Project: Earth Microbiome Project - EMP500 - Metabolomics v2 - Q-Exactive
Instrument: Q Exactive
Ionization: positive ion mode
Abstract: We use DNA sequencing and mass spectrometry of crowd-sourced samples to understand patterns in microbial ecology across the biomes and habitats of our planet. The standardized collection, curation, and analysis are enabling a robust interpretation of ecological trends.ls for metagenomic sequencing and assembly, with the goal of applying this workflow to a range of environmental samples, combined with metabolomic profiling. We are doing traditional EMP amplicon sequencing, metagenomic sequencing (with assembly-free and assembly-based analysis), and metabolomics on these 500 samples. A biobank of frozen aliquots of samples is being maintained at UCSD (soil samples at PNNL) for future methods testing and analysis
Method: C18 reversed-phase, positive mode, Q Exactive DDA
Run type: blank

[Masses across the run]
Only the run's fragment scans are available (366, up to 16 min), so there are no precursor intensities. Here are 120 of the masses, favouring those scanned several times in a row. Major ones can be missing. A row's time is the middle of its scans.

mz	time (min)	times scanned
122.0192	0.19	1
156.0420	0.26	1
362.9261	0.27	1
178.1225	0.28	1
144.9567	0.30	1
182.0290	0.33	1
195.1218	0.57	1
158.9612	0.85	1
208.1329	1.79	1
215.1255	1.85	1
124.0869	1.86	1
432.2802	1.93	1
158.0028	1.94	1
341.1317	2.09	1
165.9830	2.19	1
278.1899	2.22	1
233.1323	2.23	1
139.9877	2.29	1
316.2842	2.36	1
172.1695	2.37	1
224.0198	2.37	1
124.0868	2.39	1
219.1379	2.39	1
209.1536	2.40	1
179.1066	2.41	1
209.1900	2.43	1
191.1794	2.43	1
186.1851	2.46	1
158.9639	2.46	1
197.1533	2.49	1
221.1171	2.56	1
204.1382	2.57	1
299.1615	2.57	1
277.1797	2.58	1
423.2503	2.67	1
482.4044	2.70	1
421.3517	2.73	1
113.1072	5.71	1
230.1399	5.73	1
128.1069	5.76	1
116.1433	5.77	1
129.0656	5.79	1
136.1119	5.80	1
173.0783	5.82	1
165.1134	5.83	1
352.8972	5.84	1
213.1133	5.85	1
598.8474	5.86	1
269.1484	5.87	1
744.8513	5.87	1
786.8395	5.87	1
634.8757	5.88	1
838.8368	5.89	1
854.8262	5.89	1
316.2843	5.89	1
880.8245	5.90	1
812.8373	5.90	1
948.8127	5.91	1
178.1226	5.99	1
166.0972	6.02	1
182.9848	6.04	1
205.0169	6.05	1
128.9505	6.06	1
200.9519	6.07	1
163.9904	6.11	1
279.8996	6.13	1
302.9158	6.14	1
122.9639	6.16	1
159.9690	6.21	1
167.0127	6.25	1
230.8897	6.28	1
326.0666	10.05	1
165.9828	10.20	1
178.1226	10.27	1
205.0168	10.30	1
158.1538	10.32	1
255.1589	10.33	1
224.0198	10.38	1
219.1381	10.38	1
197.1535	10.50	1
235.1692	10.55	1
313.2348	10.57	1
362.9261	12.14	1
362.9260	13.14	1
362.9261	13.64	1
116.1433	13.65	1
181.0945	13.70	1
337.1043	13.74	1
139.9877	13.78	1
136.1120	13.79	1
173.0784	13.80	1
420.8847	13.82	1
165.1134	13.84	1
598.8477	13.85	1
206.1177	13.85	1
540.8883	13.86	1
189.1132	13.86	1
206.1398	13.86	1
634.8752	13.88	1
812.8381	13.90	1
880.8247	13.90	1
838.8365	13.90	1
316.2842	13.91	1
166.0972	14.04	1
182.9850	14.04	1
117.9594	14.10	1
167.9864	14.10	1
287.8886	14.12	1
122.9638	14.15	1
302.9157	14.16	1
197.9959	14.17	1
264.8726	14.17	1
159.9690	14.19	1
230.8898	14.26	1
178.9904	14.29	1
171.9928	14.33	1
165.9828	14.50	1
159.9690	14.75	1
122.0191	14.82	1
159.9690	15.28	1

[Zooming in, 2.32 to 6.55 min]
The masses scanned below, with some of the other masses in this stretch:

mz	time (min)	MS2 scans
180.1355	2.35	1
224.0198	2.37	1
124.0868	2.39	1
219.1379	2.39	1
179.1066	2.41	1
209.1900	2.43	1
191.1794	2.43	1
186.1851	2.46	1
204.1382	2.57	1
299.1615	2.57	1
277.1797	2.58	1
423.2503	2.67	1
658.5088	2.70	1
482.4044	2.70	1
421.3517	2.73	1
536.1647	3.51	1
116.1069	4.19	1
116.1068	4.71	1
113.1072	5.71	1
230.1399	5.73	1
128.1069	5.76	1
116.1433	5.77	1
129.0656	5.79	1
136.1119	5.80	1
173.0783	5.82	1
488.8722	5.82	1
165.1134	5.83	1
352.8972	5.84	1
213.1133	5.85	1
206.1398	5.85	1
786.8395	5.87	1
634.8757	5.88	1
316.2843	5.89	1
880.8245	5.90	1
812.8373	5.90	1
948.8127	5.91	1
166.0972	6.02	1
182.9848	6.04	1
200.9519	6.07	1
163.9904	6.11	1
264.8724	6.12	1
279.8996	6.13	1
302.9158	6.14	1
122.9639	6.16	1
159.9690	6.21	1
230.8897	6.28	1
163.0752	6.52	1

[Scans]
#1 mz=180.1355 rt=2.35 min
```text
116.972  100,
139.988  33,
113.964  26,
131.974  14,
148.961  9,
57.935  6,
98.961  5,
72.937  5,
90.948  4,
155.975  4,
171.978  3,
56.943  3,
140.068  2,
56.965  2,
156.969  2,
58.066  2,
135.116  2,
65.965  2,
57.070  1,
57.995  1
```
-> The ion is C9H19NNaO+. Another ion of the same compound would help confirm this. Much of the strong signal is not assigned to this ion.

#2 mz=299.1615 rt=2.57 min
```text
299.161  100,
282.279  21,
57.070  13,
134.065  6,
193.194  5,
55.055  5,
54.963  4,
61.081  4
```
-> The ion is C17H24NaO3+. Another ion of the same compound would help confirm this.

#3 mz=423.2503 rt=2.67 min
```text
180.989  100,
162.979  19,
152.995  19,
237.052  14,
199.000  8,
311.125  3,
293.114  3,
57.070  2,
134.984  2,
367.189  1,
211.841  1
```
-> [M+H]+ of C20H39O7P, probably dibutyl 2-dibutoxyphosphorylbutanedioate, CCCCOC(=O)CC(C(=O)OCCCC)P(=O)(OCCCC)OCCCC. Confidence 0.74.
Fragment ions: 152.995 C3H6O5P+; 162.979 C4H4O5P+; 180.989 C4H6O6P+; 199.000 C4H8O7P+; 237.052 C8H14O6P+
Candidates for C20H39O7P [M+H]+, with the chance of each: 74% dibutyl 2-dibutoxyphosphorylbutanedioate, CCCCOC(=O)CC(C(=O)OCCCC)P(=O)(OCCCC)OCCCC; 26% not listed

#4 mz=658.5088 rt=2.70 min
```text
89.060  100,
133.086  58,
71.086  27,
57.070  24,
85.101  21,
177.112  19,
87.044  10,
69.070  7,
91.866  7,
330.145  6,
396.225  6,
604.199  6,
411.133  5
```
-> [M+NH4]+ of C33H68O11; a weak lead is C13-Alcohol-10-ethoxylate, CCCCCCCCCCCCCOCCOCCOCCOCCOCCOCCOCCOCCOCCOCCO or something close to it. Confidence 0.52. Class: Organooxygen compounds.
Fragment ions: 57.070 C4H9+; 69.070 C5H9+; 71.086 C5H11+; 85.101 C6H13+; 87.044 C4H7O2+; 89.060 C4H9O2+; 133.086 C6H13O3+; 177.112 C8H17O4+
Candidates for C33H68O11 [M+NH4]+, with the chance of each: 38% C13-Alcohol-10-ethoxylate, CCCCCCCCCCCCCOCCOCCOCCOCCOCCOCCOCCOCCOCCOCCO; 4% CC(C)CCCCCCCCCCOCCOCCOCCOCCOCCOCCOCCOCCOCCOCCO; 58% not listed

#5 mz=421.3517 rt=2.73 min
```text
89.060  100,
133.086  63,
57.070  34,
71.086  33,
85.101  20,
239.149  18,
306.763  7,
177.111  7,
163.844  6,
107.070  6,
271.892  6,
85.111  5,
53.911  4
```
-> C23H49O6+; most likely C23H48O6 as [M+H]+. No structure assigned. Confidence 0.97. Class: Organooxygen compounds.
Fragment ions: 57.070 C4H9+; 71.086 C5H11+; 85.101 C6H13+; 107.070 C4H11O3+; 239.149 C10H23O6+
Candidates for C23H48O6 [M+H]+, with the chance of each: 48% 2-[2-[2-[2-(2-tridecoxyethoxy)ethoxy]ethoxy]ethoxy]ethanol, CCCCCCCCCCCCCOCCOCCOCCOCCOCCO; 52% not listed

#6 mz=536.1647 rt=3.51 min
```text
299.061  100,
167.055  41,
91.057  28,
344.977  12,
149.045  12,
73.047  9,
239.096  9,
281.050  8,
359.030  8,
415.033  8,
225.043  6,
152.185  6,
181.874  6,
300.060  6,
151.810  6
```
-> Reads as siloxane background ion. Confidence 0.95.

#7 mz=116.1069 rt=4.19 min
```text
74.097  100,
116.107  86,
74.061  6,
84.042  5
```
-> The ion is C6H14NO+. Confidence 0.99.
Fragment ions: 74.061 C3H8NO+ (C3H6 lost); 74.097 C4H12N+ (C2H2O lost); 116.107 C6H14NO+ precursor

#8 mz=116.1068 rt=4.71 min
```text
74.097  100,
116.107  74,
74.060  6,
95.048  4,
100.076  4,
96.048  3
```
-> The ion is C6H14NO+. Confidence 0.99. Class: Carboxylic acids and derivatives.
Fragment ions: 74.060 C3H8NO+ (C3H6 lost); 74.097 C4H12N+ (C2H2O lost); 100.076 C5H10NO+ (CH4 lost); 116.107 C6H14NO+ precursor

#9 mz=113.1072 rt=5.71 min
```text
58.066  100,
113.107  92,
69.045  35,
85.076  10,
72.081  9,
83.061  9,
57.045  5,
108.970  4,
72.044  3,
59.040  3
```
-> C6H13N2+; most likely C6H12N2 as [M+H]+. No structure assigned. Confidence 0.81.
Fragment ions: 57.045 C2H5N2+ (C4H8 lost); 58.066 C3H8N+ (C3H5N lost); 69.045 C3H5N2+ (C3H8 lost); 72.081 C4H10N+ (C2H3N lost); 83.061 C4H7N2+ (C2H6 lost); 85.076 C4H9N2+ (C2H4 lost); 113.107 C6H13N2+ precursor
Candidates for C6H13N2 [M]+, with the chance of each: 15% cyanomethyl-ethyl-dimethylazanium, CC[N+](C)(C)CC#N; 85% not listed

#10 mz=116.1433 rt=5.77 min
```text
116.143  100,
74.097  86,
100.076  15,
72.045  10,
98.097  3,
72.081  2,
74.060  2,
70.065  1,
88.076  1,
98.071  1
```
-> C7H18N+; most likely C7H17N as [M+H]+. No structure assigned. Confidence 0.96.
Fragment ions: 74.097 C4H12N+ (C3H6 lost); 116.143 C7H18N+ precursor

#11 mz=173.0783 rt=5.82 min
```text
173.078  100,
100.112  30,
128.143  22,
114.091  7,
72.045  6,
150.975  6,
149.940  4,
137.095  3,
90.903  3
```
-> No formula scored well. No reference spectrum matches.

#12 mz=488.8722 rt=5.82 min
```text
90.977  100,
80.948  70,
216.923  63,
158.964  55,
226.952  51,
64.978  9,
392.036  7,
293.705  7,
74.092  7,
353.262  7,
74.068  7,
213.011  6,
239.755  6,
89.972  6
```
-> Reads as inorganic or metal-containing ion. Confidence 0.80.

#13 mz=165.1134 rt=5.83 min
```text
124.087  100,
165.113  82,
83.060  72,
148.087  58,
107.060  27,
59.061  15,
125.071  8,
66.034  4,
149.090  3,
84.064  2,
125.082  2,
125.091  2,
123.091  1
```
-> The ion is C8H13N4+. Confidence 1.00.
Fragment ions: 59.061 C2H7N2+; 66.034 C4H4N+ (C4H9N3 lost); 83.060 C4H7N2+ (C4H6N2 lost); 107.060 C6H7N2+ (C2H6N2 lost); 124.087 C6H10N3+ (C2H3N lost); 148.087 C8H10N3+ (NH3 lost); 165.113 C8H13N4+ precursor

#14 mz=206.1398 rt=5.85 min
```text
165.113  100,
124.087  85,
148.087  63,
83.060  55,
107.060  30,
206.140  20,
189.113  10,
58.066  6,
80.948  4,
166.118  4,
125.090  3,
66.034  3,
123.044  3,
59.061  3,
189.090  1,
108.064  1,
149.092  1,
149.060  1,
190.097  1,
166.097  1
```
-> The ion is C10H16N5+. Confidence 1.00.
Fragment ions: 58.066 C3H8N+; 83.060 C4H7N2+; 107.060 C6H7N2+ (C4H9N3 lost); 124.087 C6H10N3+ (C4H6N2 lost); 148.087 C8H10N3+ (C2H6N2 lost); 165.113 C8H13N4+ (C2H3N lost); 189.113 C10H13N4+ (NH3 lost); 206.140 C10H16N5+ precursor

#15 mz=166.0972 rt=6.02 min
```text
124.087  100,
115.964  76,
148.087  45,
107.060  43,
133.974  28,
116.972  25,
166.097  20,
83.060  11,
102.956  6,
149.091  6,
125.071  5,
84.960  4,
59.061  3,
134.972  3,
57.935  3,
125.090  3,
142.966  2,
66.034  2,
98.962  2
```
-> C8H12N3O+; most likely C8H11N3O as [M+H]+. No structure assigned. Confidence 0.93.
Fragment ions: 83.060 C4H7N2+ (C4H5NO lost); 107.060 C6H7N2+ (C2H5NO lost); 124.087 C6H10N3+ (C2H2O lost); 125.071 C6H9N2O+ (C2H3N lost); 148.087 C8H10N3+ (H2O lost); 166.097 C8H12N3O+ precursor

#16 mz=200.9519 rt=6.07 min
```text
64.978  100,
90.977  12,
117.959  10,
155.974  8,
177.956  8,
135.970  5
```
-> Reads as inorganic or metal-containing ion. Confidence 0.80.

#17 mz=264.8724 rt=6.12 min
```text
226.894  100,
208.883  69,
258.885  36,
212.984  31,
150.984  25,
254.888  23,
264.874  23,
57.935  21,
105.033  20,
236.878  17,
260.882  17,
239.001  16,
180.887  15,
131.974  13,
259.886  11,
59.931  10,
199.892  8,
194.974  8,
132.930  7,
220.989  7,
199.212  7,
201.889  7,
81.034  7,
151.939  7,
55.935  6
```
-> Reads as inorganic or metal-containing ion. Confidence 0.80.

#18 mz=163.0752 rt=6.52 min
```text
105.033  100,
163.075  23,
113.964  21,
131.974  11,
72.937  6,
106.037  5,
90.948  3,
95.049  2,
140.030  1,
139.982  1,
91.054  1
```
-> The ion is C10H11O2+. Confidence 0.92.
Fragment ions: 105.033 C7H5O+ (C3H6O lost); 163.075 C10H11O2+ precursor

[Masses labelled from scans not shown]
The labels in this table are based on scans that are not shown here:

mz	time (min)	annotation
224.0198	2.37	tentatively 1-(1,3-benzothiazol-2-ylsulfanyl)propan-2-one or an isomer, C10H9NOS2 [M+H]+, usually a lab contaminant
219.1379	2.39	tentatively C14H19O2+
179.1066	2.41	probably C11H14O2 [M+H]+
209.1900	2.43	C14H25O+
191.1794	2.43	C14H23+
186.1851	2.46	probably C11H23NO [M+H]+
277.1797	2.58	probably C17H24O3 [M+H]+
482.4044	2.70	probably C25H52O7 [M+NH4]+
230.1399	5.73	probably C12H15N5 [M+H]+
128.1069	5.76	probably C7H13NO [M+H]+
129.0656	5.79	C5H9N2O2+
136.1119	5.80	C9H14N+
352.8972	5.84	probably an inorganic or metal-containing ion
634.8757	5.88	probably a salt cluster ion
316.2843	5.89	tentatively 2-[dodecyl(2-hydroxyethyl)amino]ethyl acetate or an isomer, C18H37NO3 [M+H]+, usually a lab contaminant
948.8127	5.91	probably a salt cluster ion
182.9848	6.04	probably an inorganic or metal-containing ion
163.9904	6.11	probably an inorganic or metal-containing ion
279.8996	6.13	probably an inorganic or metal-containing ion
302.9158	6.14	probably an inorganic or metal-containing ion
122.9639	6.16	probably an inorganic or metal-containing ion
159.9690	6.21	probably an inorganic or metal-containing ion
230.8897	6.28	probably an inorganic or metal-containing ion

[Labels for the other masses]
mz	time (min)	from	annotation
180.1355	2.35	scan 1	probably C9H19NNaO+ (the spectrum may be mixed)
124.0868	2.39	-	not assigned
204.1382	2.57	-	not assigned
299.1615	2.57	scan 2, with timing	probably [M+Na]+ of the molecule that gives 277.1797 (C17H24O3)
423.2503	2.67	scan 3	likely dibutyl 2-dibutoxyphosphorylbutanedioate, C20H39O7P [M+H]+, usually a lab contaminant
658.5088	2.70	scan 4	tentatively C13-Alcohol-10-ethoxylate or an isomer, C33H68O11 [M+NH4]+, usually a lab contaminant
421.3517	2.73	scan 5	probably C23H48O6 [M+H]+
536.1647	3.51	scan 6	probably a siloxane background ion
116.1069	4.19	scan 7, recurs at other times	C6H14NO+ (perhaps background, or a peak's tail)
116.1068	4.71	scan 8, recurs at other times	C6H14NO+ (perhaps background, or a peak's tail)
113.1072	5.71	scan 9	probably C6H12N2 [M+H]+
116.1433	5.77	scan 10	probably C7H17N [M+H]+
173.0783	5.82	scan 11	not assigned
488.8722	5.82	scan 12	probably an inorganic or metal-containing ion
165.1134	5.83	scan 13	C8H13N4+
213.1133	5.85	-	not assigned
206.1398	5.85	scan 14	C10H16N5+
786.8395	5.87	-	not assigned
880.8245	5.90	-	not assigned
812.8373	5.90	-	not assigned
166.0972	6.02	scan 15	probably C8H11N3O [M+H]+
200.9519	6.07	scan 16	probably an inorganic or metal-containing ion
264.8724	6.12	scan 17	probably an inorganic or metal-containing ion
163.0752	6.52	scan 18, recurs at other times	C10H11O2+ (perhaps background, or a peak's tail)

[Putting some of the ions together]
- At 2.58 min, 2 masses probably come from one molecule, C17H24O3: 277.1797 [M+H]+ and 299.1615 [M+Na]+.